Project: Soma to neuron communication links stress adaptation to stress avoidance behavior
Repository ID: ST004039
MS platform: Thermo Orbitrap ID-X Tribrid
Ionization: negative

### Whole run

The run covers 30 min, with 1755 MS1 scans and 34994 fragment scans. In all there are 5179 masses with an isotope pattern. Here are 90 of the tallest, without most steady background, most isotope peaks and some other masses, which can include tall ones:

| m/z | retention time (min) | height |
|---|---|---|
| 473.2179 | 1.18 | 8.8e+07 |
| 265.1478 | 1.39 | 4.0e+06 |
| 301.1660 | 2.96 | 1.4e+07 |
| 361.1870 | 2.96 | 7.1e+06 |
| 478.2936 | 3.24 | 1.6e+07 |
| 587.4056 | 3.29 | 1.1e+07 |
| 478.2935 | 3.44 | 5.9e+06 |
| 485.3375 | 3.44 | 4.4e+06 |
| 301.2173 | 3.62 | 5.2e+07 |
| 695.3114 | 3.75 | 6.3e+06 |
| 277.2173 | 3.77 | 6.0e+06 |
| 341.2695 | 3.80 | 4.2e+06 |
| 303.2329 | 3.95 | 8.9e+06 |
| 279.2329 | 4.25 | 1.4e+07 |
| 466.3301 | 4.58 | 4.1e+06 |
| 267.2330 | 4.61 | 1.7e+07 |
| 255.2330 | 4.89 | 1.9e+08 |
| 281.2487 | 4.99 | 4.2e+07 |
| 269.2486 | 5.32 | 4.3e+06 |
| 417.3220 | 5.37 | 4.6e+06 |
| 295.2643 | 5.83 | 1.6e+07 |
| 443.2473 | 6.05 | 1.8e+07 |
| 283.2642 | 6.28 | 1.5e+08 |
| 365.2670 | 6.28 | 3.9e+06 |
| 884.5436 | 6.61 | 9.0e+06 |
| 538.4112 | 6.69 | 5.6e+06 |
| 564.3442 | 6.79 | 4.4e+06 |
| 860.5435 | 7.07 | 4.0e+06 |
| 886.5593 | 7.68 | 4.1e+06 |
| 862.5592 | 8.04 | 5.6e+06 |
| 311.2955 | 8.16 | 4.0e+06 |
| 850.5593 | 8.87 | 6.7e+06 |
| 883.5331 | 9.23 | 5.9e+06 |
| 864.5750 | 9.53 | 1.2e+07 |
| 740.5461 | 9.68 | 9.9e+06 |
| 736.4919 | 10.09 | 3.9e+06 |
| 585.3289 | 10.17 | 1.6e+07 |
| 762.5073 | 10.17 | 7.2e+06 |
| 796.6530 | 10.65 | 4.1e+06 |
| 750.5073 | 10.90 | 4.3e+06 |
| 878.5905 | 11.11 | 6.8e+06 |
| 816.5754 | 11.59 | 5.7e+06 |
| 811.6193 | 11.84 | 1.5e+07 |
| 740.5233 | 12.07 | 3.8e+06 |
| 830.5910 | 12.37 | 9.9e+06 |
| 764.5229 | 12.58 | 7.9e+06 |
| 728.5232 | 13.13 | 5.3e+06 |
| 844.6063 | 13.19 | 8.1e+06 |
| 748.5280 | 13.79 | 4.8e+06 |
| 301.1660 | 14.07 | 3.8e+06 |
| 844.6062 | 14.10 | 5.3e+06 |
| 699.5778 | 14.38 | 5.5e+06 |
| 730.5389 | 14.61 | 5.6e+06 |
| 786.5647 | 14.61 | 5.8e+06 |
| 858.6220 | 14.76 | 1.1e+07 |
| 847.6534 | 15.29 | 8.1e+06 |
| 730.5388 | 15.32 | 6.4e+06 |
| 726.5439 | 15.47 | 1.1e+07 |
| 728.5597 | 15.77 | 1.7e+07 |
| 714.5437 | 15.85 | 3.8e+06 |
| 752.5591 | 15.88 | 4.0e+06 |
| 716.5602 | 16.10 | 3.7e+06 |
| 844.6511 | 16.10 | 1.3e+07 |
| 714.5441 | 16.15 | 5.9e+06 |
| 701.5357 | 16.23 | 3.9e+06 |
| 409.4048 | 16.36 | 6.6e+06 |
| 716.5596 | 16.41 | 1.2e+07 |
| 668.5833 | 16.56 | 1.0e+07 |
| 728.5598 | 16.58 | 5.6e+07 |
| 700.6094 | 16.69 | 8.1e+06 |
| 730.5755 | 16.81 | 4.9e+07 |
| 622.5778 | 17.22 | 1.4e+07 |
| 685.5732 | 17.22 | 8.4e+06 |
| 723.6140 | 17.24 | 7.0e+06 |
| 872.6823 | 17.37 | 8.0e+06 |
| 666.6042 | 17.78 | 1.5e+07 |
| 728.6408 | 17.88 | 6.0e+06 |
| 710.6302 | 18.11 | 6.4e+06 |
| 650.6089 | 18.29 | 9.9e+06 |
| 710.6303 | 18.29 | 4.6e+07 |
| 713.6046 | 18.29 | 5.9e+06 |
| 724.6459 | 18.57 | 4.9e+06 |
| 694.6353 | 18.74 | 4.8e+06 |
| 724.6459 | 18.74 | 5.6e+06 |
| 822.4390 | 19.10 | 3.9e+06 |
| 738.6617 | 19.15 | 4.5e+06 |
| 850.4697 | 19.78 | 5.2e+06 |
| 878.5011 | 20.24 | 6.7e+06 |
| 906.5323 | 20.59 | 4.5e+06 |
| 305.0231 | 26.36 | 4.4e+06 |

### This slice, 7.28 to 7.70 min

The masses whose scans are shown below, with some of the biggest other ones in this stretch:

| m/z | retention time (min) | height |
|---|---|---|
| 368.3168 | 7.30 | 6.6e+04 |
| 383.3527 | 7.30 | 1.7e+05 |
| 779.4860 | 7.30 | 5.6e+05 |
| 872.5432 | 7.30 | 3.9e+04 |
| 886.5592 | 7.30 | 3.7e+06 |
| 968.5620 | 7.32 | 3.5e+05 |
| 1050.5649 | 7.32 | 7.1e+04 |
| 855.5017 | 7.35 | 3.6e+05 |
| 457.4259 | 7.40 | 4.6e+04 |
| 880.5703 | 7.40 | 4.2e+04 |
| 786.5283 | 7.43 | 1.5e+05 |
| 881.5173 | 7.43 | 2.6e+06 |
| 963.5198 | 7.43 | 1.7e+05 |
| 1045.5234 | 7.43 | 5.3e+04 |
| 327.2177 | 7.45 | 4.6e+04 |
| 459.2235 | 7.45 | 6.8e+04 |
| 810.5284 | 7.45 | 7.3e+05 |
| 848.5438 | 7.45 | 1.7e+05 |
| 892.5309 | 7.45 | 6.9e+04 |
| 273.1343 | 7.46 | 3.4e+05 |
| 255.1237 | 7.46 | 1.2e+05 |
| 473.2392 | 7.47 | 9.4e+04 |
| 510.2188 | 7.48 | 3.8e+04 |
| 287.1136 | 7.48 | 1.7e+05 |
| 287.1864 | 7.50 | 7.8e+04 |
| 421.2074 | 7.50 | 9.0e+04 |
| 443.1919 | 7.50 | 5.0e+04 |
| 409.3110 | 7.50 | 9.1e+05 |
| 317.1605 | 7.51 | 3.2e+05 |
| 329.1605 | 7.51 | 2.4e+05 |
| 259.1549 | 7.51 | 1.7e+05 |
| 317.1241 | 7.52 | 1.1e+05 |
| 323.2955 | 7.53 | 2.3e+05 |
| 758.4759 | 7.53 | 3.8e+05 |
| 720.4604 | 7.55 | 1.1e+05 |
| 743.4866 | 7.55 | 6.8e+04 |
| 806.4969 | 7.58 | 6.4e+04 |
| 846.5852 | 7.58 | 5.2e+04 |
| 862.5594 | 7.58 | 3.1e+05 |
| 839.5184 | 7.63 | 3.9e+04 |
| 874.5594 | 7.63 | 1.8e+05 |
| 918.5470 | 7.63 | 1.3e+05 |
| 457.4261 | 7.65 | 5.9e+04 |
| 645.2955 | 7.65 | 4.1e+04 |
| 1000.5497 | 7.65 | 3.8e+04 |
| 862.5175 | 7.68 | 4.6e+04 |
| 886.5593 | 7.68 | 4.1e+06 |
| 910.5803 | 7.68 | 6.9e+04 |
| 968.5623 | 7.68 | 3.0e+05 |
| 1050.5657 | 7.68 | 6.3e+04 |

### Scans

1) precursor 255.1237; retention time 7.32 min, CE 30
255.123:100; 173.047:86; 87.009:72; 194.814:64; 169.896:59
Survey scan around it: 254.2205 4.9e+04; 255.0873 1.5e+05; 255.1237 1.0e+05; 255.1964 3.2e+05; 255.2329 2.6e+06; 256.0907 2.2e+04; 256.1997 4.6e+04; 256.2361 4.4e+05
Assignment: The ion is C13H19O5-. This scan alone may not settle the call. The spectrum may be mixed.

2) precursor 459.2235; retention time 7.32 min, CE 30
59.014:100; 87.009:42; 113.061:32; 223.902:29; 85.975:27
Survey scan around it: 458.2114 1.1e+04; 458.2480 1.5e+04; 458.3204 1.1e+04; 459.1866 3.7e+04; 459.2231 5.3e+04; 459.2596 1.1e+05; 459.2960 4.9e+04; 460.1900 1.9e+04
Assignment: The ion is C22H35O10-. This scan alone may not settle the call. Estimated probability 0.91. The spectrum may be mixed.
Peaks: m/z 59.014 C2H3O2-; m/z 87.009 C3H3O3-; m/z 113.061 C6H9O2-

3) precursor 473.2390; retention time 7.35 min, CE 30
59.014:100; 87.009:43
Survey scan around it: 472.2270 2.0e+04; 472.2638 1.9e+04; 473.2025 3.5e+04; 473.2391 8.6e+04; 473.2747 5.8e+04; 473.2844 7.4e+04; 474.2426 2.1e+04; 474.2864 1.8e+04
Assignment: Tentative composition C23H37O10-. This ion alone may not settle the call. Estimated probability 0.87. The spectrum may be mixed.
Peaks: m/z 59.014 C2H3O2-; m/z 87.009 C3H3O3-

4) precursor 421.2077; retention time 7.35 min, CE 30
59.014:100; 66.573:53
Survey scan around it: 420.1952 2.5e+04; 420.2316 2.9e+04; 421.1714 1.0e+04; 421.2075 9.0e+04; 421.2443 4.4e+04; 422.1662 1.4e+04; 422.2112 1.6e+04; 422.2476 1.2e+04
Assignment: Tentative composition C19H33O10-. This scan alone may not settle the call. Estimated probability 0.89.
Peaks: m/z 59.014 C2H3O2-

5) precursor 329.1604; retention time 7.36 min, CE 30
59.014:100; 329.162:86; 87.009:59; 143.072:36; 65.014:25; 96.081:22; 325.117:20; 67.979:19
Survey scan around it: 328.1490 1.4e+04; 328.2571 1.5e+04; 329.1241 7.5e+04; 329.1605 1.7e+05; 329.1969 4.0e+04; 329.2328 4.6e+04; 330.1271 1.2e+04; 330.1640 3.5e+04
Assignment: Tentative composition C16H25O7-. This scan alone may not settle the call. Estimated probability 0.74.
Peaks: m/z 59.014 C2H3O2-; m/z 87.009 C3H3O3-; m/z 143.072 C7H11O3-; m/z 329.162 C16H25O7- precursor

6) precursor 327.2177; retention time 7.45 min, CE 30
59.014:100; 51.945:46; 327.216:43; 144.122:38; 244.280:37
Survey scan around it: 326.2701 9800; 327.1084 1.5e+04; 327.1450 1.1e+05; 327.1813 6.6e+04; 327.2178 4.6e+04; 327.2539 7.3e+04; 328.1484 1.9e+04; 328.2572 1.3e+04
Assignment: Tentative composition C18H31O5-. This scan alone may not settle the call. The spectrum may be mixed.

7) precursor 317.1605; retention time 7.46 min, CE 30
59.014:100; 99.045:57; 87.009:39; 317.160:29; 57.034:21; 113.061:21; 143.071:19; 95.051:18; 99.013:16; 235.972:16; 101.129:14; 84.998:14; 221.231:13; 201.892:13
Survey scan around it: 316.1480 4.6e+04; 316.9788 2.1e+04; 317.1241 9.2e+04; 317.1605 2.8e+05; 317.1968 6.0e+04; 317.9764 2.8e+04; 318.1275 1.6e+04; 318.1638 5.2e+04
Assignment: The ion is C15H25O7-. Estimated probability 0.92.
Peaks: m/z 57.034 C3H5O-; m/z 59.014 C2H3O2-; m/z 87.009 C3H3O3-; m/z 95.051 C6H7O-; m/z 99.045 C5H7O2-; m/z 113.061 C6H9O2-; m/z 143.071 C7H11O3-; m/z 317.160 C15H25O7- precursor

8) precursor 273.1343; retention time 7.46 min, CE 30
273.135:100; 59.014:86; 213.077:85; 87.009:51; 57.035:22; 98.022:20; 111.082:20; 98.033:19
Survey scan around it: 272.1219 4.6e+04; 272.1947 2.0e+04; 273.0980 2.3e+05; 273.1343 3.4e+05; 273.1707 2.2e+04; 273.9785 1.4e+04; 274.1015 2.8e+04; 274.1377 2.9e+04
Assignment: The ion is C13H21O6-. Estimated probability 1.00.
Peaks: m/z 57.035 C3H5O-; m/z 59.014 C2H3O2-; m/z 87.009 C3H3O3-; m/z 111.082 C7H11O-; m/z 213.077 C10H13O5- (loss of C3H8O); m/z 273.135 C13H21O6- precursor

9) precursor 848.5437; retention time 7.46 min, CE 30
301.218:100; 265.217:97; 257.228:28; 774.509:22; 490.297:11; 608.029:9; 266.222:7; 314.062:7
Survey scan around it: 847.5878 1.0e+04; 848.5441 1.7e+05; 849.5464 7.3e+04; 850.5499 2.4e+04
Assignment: Level 3: PC 17:2_20:5 | C45H76NO8P | [M+CH3COO]-.
Peaks: m/z 257.228 C19H29-; m/z 265.217 C17H29O2-; m/z 301.218 C20H29O2-; m/z 774.509 C44H73NO8P- (loss of C3H6O2)

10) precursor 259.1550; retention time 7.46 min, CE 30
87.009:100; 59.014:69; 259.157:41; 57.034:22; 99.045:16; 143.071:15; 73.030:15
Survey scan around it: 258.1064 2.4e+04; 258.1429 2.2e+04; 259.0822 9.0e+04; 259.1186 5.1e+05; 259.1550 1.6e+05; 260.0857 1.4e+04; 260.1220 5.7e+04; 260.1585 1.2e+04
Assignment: The ion is C13H23O5-. Estimated probability 1.00.
Peaks: m/z 57.034 C3H5O-; m/z 59.014 C2H3O2-; m/z 73.030 C3H5O2-; m/z 87.009 C3H3O3-; m/z 99.045 C5H7O2-; m/z 143.071 C7H11O3-; m/z 259.157 C13H23O5- precursor

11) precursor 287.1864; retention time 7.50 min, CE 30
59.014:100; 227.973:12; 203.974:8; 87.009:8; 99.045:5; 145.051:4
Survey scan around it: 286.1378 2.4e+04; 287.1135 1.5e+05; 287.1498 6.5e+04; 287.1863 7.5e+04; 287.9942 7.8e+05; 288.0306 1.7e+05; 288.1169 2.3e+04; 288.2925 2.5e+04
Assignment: Tentative composition C15H27O5-. This ion alone may not settle the call. Estimated probability 0.76. The spectrum may be mixed.
Peaks: m/z 59.014 C2H3O2-; m/z 87.009 C3H3O3-; m/z 99.045 C5H7O2-

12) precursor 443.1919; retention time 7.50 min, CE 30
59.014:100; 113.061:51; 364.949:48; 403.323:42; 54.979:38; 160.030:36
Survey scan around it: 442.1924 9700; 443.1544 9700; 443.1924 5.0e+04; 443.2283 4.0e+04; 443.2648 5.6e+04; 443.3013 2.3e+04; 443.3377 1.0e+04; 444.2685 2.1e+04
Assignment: Tentative composition C21H31O10-. Much of the strong signal is not assigned to this ion. The spectrum may be mixed.

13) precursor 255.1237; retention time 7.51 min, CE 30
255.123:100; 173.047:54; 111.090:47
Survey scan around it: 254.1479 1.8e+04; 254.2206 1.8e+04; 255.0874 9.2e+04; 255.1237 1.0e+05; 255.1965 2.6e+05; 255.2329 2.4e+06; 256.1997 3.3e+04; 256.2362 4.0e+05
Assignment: The ion is C13H19O5-. This scan alone may not settle the call. The spectrum may be mixed.

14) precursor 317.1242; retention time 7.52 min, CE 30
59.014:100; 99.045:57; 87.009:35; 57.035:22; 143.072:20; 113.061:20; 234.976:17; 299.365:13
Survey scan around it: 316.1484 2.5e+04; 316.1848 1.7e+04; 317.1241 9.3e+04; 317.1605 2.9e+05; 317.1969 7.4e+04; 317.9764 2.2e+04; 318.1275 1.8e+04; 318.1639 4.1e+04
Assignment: Tentative composition C14H21O8-. Estimated probability 0.57. The spectrum may be mixed.
Peaks: m/z 57.035 C3H5O-; m/z 59.014 C2H3O2-; m/z 87.009 C3H3O3-; m/z 99.045 C5H7O2-; m/z 113.061 C6H9O2-; m/z 143.072 C7H11O3-

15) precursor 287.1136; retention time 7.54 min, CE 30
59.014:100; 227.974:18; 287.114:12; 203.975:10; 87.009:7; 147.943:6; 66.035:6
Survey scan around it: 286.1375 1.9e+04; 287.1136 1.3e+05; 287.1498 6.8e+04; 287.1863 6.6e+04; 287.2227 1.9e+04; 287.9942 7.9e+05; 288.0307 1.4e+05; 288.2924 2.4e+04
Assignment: Tentative composition C13H19O7-. Estimated probability 0.56. The spectrum may be mixed.
Peaks: m/z 59.014 C2H3O2-; m/z 87.009 C3H3O3-; m/z 287.114 C13H19O7- precursor

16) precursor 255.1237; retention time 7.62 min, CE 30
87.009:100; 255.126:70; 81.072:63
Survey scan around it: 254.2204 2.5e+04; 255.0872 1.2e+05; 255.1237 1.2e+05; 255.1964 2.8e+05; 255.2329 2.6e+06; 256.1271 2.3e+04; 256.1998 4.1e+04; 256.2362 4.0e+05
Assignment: The ion is C13H19O5-. This scan alone may not settle the call. Estimated probability 0.97. The spectrum may be mixed.
Peaks: m/z 87.009 C3H3O3-; m/z 255.126 C13H19O5- precursor

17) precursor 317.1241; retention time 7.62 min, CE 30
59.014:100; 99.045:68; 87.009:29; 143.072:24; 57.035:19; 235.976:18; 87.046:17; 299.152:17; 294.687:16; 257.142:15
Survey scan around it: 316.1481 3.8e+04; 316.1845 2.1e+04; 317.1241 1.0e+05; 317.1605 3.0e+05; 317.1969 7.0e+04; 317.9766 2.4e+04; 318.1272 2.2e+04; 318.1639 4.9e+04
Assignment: Tentative composition C14H21O8-. Estimated probability 0.57. The spectrum may be mixed.
Peaks: m/z 57.035 C3H5O-; m/z 59.014 C2H3O2-; m/z 87.009 C3H3O3-; m/z 87.046 C4H7O2-; m/z 99.045 C5H7O2-; m/z 143.072 C7H11O3-

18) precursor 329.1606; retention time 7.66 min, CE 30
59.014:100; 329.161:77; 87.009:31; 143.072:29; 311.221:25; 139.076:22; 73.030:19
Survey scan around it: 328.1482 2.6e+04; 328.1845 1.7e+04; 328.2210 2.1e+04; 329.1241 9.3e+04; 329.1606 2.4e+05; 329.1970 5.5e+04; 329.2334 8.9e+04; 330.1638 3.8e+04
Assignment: Tentative composition C16H25O7-. This scan alone may not settle the call. Estimated probability 0.87. The spectrum may be mixed.
Peaks: m/z 59.014 C2H3O2-; m/z 73.030 C3H5O2-; m/z 87.009 C3H3O3-; m/z 139.076 C8H11O2-; m/z 143.072 C7H11O3-; m/z 329.161 C16H25O7- precursor

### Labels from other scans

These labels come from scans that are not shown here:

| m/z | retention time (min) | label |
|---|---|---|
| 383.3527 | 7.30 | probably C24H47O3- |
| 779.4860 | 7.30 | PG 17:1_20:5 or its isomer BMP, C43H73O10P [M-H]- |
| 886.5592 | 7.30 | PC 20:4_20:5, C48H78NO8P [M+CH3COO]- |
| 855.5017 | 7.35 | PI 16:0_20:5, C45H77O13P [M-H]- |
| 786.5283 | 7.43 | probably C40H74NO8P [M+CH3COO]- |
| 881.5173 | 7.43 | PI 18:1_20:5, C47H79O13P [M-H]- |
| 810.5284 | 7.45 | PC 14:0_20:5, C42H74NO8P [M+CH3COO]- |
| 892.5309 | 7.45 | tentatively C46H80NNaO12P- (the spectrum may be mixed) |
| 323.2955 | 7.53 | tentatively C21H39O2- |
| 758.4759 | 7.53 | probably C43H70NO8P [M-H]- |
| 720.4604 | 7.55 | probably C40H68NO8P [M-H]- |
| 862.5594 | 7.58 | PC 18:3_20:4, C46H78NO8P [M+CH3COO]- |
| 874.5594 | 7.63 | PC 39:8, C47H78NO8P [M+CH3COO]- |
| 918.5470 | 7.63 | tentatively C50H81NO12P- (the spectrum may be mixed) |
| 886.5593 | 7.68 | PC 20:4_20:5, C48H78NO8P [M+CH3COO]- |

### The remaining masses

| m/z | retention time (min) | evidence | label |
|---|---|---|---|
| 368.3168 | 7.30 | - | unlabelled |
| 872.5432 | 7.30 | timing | probably [M+HCOO]- of the molecule that gives 886.5592 (PC 20:4_20:5) |
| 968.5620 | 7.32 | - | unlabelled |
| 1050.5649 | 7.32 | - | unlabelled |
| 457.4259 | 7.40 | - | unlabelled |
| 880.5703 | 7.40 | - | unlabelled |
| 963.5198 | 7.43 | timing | probably [M-H+CH3COONa]- of the molecule that gives 881.5173 (PI 18:1_20:5) |
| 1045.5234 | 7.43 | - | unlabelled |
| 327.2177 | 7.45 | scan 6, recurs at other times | tentatively C18H31O5- (the spectrum may be mixed) (perhaps background, or a peak's tail) |
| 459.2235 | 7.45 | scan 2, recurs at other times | probably C22H35O10- (the spectrum may be mixed) (perhaps background, or a peak's tail) |
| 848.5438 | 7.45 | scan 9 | PC 17:2_20:5, C45H76NO8P [M+CH3COO]- |
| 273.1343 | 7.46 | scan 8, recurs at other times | C13H21O6- (perhaps background, or a peak's tail) |
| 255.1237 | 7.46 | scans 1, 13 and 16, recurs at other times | probably C13H19O5- (the spectrum may be mixed) (perhaps background, or a peak's tail) |
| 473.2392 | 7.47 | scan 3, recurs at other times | tentatively C23H37O10- (the spectrum may be mixed) (perhaps background, or a peak's tail) |
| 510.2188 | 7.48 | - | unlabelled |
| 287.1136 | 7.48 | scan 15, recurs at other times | tentatively C13H19O7- (the spectrum may be mixed) (perhaps background, or a peak's tail) |
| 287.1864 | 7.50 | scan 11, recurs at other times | tentatively C15H27O5- (the spectrum may be mixed) (perhaps background, or a peak's tail) |
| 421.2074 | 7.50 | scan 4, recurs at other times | tentatively C19H33O10- (perhaps background, or a peak's tail) |
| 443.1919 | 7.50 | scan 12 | tentatively C21H31O10- (the spectrum may be mixed) |
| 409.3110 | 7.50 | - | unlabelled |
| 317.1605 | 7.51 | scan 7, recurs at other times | C15H25O7- (perhaps background, or a peak's tail) |
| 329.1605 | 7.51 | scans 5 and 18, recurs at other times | tentatively C16H25O7- (perhaps background, or a peak's tail) |
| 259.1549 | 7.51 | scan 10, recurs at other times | C13H23O5- (perhaps background, or a peak's tail) |
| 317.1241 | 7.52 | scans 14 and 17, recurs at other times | tentatively C14H21O8- (the spectrum may be mixed) (perhaps background, or a peak's tail) |
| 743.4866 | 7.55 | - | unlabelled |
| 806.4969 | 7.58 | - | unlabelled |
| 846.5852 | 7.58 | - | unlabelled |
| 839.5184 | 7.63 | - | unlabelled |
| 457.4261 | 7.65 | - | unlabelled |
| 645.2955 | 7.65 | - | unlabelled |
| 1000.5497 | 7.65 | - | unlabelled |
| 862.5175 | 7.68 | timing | probably [M+Cl]- of the molecule that gives 886.5593 (PC 20:4_20:5) |
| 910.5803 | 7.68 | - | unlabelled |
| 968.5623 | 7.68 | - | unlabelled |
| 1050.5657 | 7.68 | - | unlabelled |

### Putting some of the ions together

- At 7.30 min, 2 masses probably come from one molecule, PC 20:4_20:5 (C48H78NO8P): 886.5592 [M+CH3COO]- and 872.5432 [M+HCOO]-.
- At 7.43 min, 2 masses probably come from one molecule, PI 18:1_20:5 (C47H79O13P): 881.5173 [M-H]- and 963.5198 [M-H+CH3COONa]-.
- At 7.68 min, 2 masses probably come from one molecule, PC 20:4_20:5 (C48H78NO8P): 886.5593 [M+CH3COO]- and 862.5175 [M+Cl]-.